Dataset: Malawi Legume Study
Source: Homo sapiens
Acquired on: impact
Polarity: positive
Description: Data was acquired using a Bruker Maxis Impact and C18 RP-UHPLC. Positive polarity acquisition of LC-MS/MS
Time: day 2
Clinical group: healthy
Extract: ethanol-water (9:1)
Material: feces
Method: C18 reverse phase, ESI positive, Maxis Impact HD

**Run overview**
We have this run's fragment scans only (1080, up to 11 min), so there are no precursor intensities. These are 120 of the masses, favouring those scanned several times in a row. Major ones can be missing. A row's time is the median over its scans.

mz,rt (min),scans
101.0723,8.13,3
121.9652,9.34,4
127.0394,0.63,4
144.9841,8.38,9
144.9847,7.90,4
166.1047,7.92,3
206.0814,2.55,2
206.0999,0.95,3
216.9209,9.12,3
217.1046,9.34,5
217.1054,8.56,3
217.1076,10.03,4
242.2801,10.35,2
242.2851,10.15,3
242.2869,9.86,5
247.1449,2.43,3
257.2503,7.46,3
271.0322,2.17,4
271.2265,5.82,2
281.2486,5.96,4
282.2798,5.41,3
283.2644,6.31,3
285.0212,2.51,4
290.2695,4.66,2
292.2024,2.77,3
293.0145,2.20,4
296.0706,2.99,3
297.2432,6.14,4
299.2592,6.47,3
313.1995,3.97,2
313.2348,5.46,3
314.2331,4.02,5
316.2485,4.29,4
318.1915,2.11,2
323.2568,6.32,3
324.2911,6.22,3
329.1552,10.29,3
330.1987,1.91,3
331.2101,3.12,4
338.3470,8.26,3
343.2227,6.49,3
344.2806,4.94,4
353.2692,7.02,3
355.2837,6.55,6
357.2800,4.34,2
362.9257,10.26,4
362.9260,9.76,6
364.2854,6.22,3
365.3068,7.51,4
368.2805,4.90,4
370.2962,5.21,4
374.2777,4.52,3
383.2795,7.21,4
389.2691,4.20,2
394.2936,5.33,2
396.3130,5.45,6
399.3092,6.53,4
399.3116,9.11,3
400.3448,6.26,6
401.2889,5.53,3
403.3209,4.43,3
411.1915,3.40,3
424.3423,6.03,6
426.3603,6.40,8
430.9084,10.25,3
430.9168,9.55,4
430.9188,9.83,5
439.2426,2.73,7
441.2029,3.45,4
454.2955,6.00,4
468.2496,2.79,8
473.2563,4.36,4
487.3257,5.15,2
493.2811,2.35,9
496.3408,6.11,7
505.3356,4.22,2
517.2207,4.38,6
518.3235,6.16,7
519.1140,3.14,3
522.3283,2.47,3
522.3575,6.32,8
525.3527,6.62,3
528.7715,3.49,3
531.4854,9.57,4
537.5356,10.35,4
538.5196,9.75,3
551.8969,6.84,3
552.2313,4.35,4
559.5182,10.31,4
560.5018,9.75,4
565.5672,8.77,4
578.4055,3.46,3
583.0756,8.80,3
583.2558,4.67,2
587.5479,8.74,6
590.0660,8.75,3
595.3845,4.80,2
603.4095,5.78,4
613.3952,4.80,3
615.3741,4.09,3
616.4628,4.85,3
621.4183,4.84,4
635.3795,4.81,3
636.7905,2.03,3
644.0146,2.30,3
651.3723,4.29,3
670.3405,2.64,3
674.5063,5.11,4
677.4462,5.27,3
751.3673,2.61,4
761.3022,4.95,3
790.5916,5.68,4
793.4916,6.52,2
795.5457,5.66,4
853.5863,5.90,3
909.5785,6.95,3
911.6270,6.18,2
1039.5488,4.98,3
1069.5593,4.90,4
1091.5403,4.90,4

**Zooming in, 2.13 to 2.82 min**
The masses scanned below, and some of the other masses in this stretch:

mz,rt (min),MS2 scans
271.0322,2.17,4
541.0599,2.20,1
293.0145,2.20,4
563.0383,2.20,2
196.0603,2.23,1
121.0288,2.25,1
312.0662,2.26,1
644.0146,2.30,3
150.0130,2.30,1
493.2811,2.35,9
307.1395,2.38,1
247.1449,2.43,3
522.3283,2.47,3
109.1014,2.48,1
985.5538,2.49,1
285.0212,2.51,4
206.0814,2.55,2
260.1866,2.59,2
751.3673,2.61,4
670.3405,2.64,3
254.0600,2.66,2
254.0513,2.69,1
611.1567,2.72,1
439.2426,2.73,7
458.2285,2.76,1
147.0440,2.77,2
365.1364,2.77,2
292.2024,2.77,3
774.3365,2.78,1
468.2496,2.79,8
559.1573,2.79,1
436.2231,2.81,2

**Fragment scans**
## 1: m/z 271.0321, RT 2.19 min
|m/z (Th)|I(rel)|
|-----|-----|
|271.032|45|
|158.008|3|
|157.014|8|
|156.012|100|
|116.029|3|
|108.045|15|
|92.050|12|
Neutral formula C9H10N4O2S2 ([M+H]+); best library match sulfamethizole, SMILES Cc1nnc(NS(=O)(=O)c2ccc(N)cc2)s1.
Peak assignments: 92.050: C6H6N+ from *c1ccc(N)cc1; 108.045: C6H6NO+ loss of C3H5N3OS2; 156.012: C6H6NO2S+ from *S(=O)(=O)c1ccc(N)cc1; 271.032: C9H11N4O2S2+ precursor

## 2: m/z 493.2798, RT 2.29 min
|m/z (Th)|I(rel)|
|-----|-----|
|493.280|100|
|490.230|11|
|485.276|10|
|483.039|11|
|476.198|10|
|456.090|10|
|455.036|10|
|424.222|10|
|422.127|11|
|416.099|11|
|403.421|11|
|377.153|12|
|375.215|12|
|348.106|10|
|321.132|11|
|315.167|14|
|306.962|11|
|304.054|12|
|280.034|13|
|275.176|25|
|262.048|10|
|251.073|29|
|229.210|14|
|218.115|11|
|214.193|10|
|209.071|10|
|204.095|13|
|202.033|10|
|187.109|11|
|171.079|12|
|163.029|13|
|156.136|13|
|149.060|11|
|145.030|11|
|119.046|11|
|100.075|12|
Tentative composition C28H37N4O4+. A better scan would help confirm this.

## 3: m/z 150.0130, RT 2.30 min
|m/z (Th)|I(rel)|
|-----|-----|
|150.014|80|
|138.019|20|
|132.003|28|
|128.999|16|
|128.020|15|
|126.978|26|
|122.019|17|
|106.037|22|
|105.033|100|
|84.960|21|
Neutral losses: H2O to 132.003, CO to 122.019.

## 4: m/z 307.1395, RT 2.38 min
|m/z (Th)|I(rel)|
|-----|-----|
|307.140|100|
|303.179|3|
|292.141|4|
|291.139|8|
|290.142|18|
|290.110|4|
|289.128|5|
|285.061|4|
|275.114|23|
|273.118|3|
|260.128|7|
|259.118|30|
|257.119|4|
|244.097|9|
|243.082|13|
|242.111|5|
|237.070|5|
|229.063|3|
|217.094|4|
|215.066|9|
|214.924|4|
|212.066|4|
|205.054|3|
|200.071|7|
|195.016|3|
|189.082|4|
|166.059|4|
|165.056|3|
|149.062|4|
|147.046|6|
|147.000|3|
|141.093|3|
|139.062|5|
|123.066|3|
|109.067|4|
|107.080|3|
Neutral losses: H2O to 289.128, CH4O to 275.114.

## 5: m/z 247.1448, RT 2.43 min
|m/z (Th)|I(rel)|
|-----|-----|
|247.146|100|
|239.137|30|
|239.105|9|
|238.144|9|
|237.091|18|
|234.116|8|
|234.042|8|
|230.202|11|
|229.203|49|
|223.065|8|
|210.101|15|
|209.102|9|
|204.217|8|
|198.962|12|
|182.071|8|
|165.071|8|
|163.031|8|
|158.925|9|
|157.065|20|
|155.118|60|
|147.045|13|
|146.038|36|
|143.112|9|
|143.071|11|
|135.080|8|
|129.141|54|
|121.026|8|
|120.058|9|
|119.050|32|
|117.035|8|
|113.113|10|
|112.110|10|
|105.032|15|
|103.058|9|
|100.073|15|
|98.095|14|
Tentative composition C14H19N2O2+. A better scan would help confirm this. Some main peaks are unassigned, so the spectrum may be mixed.

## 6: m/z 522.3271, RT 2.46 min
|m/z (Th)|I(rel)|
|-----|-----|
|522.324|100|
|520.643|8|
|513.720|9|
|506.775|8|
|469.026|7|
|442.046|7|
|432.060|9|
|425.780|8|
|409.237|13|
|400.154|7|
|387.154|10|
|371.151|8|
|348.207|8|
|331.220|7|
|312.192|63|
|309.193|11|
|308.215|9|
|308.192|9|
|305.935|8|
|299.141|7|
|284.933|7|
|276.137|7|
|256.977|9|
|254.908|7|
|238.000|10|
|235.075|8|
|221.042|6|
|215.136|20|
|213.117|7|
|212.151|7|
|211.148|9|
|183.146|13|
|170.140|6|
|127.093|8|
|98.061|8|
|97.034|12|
Ion formula C26H44N5O6+; adduct and structure open. A better scan would help confirm this.

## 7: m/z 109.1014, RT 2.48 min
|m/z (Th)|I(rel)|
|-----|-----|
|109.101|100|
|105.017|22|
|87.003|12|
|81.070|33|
Tentative composition C8H13+. A better scan would help confirm this.

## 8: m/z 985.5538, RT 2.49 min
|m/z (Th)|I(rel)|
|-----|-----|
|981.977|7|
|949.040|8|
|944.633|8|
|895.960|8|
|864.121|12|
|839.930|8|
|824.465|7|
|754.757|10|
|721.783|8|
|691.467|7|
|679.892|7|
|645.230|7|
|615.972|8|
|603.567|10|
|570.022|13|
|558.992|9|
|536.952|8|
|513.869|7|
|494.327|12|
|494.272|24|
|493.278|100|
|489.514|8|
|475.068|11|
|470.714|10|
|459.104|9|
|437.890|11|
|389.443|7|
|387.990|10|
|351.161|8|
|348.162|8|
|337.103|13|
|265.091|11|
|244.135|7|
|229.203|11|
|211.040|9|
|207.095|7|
Tentative composition C56H73N8O8+. Another ion of the same compound would help confirm this.
Peak assignments: 211.040: C13H7O3+; 229.203: C11H25N4O+; 645.230: C37H33N4O7+

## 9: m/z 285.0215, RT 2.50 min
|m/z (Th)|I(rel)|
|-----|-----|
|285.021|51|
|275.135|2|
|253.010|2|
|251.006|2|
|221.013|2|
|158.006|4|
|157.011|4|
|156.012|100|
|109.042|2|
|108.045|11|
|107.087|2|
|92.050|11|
Likely Sulfachloropyridazine, Nc1ccc(S(=O)(=O)Nc2ccc(Cl)nn2)cc1 (C10H9ClN4O2S, [M+H]+).
Peak assignments: 92.050: C6H6N+ from *c1ccc(N)cc1; 108.045: C6H6NO+ loss of C4H4ClN3OS; 156.012: C6H6NO2S+ from *S(=O)(=O)c1ccc(N)cc1; 285.021: C10H10ClN4O2S+ precursor
Candidates for C10H9ClN4O2S [M+H]+, with the chance of each: Sulfachloropyridazine, Nc1ccc(S(=O)(=O)Nc2ccc(Cl)nn2)cc1, p=0.87; Sulfaclozine, Nc1ccc(S(=O)(=O)Nc2cncc(Cl)n2)cc1, p=0.04; something else, p=0.09

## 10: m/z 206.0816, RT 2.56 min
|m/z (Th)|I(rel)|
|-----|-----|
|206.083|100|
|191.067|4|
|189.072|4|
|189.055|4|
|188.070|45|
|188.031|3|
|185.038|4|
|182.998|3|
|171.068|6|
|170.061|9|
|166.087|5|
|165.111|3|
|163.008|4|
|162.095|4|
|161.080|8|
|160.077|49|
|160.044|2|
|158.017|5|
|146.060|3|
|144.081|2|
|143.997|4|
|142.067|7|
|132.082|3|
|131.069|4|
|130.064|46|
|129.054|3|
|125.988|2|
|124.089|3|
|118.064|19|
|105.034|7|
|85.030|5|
Formula C11H11NO3, ion [M+H]+. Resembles Indolelactic acid (O=C(O)C(O)Cc1c[nH]c2ccccc12) but not peak for peak; possibly an isomer.
Peak assignments: 118.064: C8H8N+ loss of C3H4O3; 132.082: C9H10N+ loss of C2H2O3; 144.081: C10H10N+ loss of CH2O3; 146.060: C9H8NO+ loss of C2H4O2; 160.077: C10H10NO+ loss of CH2O2; 170.061: C11H8NO+ loss of 2 H2O; 188.070: C11H10NO2+ loss of H2O; 206.083: C11H12NO3+ precursor

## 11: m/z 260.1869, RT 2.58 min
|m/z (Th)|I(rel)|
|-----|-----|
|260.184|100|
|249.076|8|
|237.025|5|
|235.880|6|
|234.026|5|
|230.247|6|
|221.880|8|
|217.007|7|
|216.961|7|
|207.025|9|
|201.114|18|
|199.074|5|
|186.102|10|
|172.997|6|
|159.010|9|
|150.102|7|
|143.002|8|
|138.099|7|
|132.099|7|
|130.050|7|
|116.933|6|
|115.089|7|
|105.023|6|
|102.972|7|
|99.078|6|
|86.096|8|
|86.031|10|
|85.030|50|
Ion formula C13H26NO4+; adduct and structure open.

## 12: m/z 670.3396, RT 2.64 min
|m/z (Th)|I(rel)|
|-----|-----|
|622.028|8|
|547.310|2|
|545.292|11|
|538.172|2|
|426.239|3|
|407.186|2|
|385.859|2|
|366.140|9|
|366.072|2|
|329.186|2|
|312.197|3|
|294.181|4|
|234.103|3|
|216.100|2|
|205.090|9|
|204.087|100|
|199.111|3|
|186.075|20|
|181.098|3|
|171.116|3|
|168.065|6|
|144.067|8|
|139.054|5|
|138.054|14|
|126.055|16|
Tentative formulas, best first: C40H48NO8+ 0.12.

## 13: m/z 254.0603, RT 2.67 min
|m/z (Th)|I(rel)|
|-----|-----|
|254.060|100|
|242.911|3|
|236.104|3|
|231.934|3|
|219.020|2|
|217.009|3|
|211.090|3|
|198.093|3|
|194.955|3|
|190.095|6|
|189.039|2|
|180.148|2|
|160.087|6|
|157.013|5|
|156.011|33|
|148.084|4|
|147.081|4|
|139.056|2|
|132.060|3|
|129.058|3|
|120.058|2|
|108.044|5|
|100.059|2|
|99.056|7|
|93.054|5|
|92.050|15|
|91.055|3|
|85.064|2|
C10H12N3O3S+; most likely C10H11N3O3S as [M+H]+. No structure assigned.
Peak assignments: 91.055: C7H7+ loss of C3H5N3O3S; 92.050: C6H6N+ loss of C4H6N2O3S; 99.056: C4H7N2O+ loss of C6H5NO2S; 108.044: C6H6NO+ loss of C4H6N2O2S; 156.011: C6H6NO2S+ loss of C4H6N2O; 160.087: C9H10N3+ loss of CH2O3S; 254.060: C10H12N3O3S+ precursor

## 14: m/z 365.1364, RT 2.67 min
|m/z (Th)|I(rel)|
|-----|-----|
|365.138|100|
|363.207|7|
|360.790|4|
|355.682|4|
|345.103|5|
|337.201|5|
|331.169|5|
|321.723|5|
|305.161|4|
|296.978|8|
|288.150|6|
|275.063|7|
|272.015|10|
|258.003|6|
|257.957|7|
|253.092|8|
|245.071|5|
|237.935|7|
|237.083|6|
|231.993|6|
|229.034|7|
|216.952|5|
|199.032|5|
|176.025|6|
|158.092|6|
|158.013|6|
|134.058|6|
Tentative composition C20H22NaO5+. Another ion of the same compound would help confirm this.

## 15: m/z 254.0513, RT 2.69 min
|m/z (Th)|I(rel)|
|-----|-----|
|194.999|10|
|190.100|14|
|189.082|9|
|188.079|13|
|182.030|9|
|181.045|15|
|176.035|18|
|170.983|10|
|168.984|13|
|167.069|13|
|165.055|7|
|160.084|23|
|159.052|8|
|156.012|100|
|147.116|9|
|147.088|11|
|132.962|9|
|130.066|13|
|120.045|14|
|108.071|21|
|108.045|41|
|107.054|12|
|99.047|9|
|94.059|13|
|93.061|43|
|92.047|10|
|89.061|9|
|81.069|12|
Small ions: 108.045 C6H6NO+.

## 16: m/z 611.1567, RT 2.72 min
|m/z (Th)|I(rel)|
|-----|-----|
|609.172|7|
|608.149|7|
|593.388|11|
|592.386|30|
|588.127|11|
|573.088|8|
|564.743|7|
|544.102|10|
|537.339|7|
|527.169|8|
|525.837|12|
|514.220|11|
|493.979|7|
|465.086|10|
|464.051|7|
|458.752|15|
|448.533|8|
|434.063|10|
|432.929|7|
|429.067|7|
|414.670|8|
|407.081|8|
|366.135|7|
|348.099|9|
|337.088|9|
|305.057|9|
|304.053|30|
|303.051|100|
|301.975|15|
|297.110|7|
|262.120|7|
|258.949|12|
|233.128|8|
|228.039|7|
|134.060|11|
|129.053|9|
Ion formula C27H31O16+; adduct and structure open. A better scan would help confirm this.

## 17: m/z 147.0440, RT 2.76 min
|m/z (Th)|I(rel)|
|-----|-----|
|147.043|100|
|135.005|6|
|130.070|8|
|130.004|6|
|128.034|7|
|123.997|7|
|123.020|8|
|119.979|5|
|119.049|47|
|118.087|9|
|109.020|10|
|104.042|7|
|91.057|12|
Ion formula C9H7O2+; adduct and structure open. Possibly formed in the source.

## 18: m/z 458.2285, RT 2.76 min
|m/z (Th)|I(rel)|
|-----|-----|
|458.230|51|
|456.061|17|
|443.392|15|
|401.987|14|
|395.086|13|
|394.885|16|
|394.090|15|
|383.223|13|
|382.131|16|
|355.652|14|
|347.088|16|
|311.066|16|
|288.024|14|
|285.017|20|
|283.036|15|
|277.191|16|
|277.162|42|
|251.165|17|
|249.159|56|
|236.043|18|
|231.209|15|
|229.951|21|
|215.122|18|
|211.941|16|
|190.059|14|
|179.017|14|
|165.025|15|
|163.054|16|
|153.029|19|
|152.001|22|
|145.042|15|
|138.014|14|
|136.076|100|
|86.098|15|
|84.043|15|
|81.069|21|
Tentative composition C24H32N3O6+.
Peak assignments: 84.043: C4H6NO+; 136.076: C8H10NO+; 153.029: C6H5N2O3+; 163.054: C13H7+; 231.209: C17H27+; 249.159: C14H21N2O2+; 277.191: C16H25N2O2+ loss of C8H7NO4; 458.230: C24H32N3O6+ precursor
Candidates for C24H31N3O6 [M+H]+, with the chance of each: Tyr-Leu-Tyr, CC(C)CC(NC(=O)C(N)Cc1ccc(O)cc1)C(=O)NC(Cc1ccc(O)cc1)C(=O)O, p=0.14; Tyr-Tyr-Leu, CC(C)CC(NC(=O)C(Cc1ccc(O)cc1)NC(=O)C(N)Cc1ccc(O)cc1)C(=O)O, p=0.07; Leu-Tyr-Tyr, CC(C)CC(N)C(=O)NC(Cc1ccc(O)cc1)C(=O)NC(Cc1ccc(O)cc1)C(=O)O, p=0.06; Tyr-Tyr-Ile, CCC(C)C(NC(=O)C(Cc1ccc(O)cc1)NC(=O)C(N)Cc1ccc(O)cc1)C(=O)O, p=0.05; Ile-Tyr-Tyr, CCC(C)C(N)C(=O)NC(Cc1ccc(O)cc1)C(=O)NC(Cc1ccc(O)cc1)C(=O)O, p=0.03; something else, p=0.65

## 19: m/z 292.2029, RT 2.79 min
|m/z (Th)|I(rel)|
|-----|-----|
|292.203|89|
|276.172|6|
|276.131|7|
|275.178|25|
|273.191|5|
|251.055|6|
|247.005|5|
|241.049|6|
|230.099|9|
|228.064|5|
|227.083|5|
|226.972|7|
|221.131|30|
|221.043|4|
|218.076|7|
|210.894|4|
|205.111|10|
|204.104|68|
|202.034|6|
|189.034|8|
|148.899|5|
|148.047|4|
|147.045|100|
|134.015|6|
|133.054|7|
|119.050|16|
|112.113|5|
Ion formula C16H26N3O2+; adduct and structure open. Possibly formed in the source.
Peak assignments: 112.113: C7H14N+ loss of C9H12N2O2; 119.050: C8H7O+ loss of C8H19N3O; 147.045: C9H7O2+ loss of C7H19N3; 204.104: C12H14NO2+ loss of C4H12N2; 275.178: C16H23N2O2+ loss of NH3; 276.172: C15H22N3O2+ loss of CH4; 292.203: C16H26N3O2+ precursor

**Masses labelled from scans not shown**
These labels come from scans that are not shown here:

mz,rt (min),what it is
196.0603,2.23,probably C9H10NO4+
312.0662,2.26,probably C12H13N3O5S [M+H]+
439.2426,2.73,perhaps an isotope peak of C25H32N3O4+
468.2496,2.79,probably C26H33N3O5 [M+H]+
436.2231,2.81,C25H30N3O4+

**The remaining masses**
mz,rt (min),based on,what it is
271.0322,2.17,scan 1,"putatively sulfamethizole, C9H10N4O2S2 [M+H]+, often an added standard"
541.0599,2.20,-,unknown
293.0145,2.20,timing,"probably [M+Na]+ of the molecule that gives 271.0322 (putatively sulfamethizole), often an added standard"
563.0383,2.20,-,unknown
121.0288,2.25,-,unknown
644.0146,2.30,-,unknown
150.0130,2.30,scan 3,unknown
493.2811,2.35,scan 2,tentatively C28H37N4O4+
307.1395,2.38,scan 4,unknown
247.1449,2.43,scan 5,tentatively C14H19N2O2+ (the spectrum may be mixed)
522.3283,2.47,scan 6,probably C26H44N5O6+
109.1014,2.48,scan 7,tentatively C8H13+
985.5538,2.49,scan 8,tentatively C56H73N8O8+
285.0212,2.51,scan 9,"likely Sulfachloropyridazine, C10H9ClN4O2S [M+H]+, often an added standard"
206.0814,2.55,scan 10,"tentatively Indolelactic acid or an isomer, C11H11NO3 [M+H]+"
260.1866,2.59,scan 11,probably C13H26NO4+
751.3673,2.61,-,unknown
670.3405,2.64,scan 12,unknown
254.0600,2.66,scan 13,probably C10H11N3O3S [M+H]+
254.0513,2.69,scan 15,unknown
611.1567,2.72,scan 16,probably C27H31O16+
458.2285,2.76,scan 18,tentatively C24H32N3O6+
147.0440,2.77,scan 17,probably C9H7O2+
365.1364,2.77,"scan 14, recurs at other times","tentatively C20H22NaO5+ (perhaps background, or a peak's tail)"
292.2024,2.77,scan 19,C16H26N3O2+
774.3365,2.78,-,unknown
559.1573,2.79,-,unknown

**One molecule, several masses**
- At 2.17 min, 2 masses probably come from one molecule, putatively sulfamethizole (C9H10N4O2S2), often an added standard: 271.0322 [M+H]+ and 293.0145 [M+Na]+.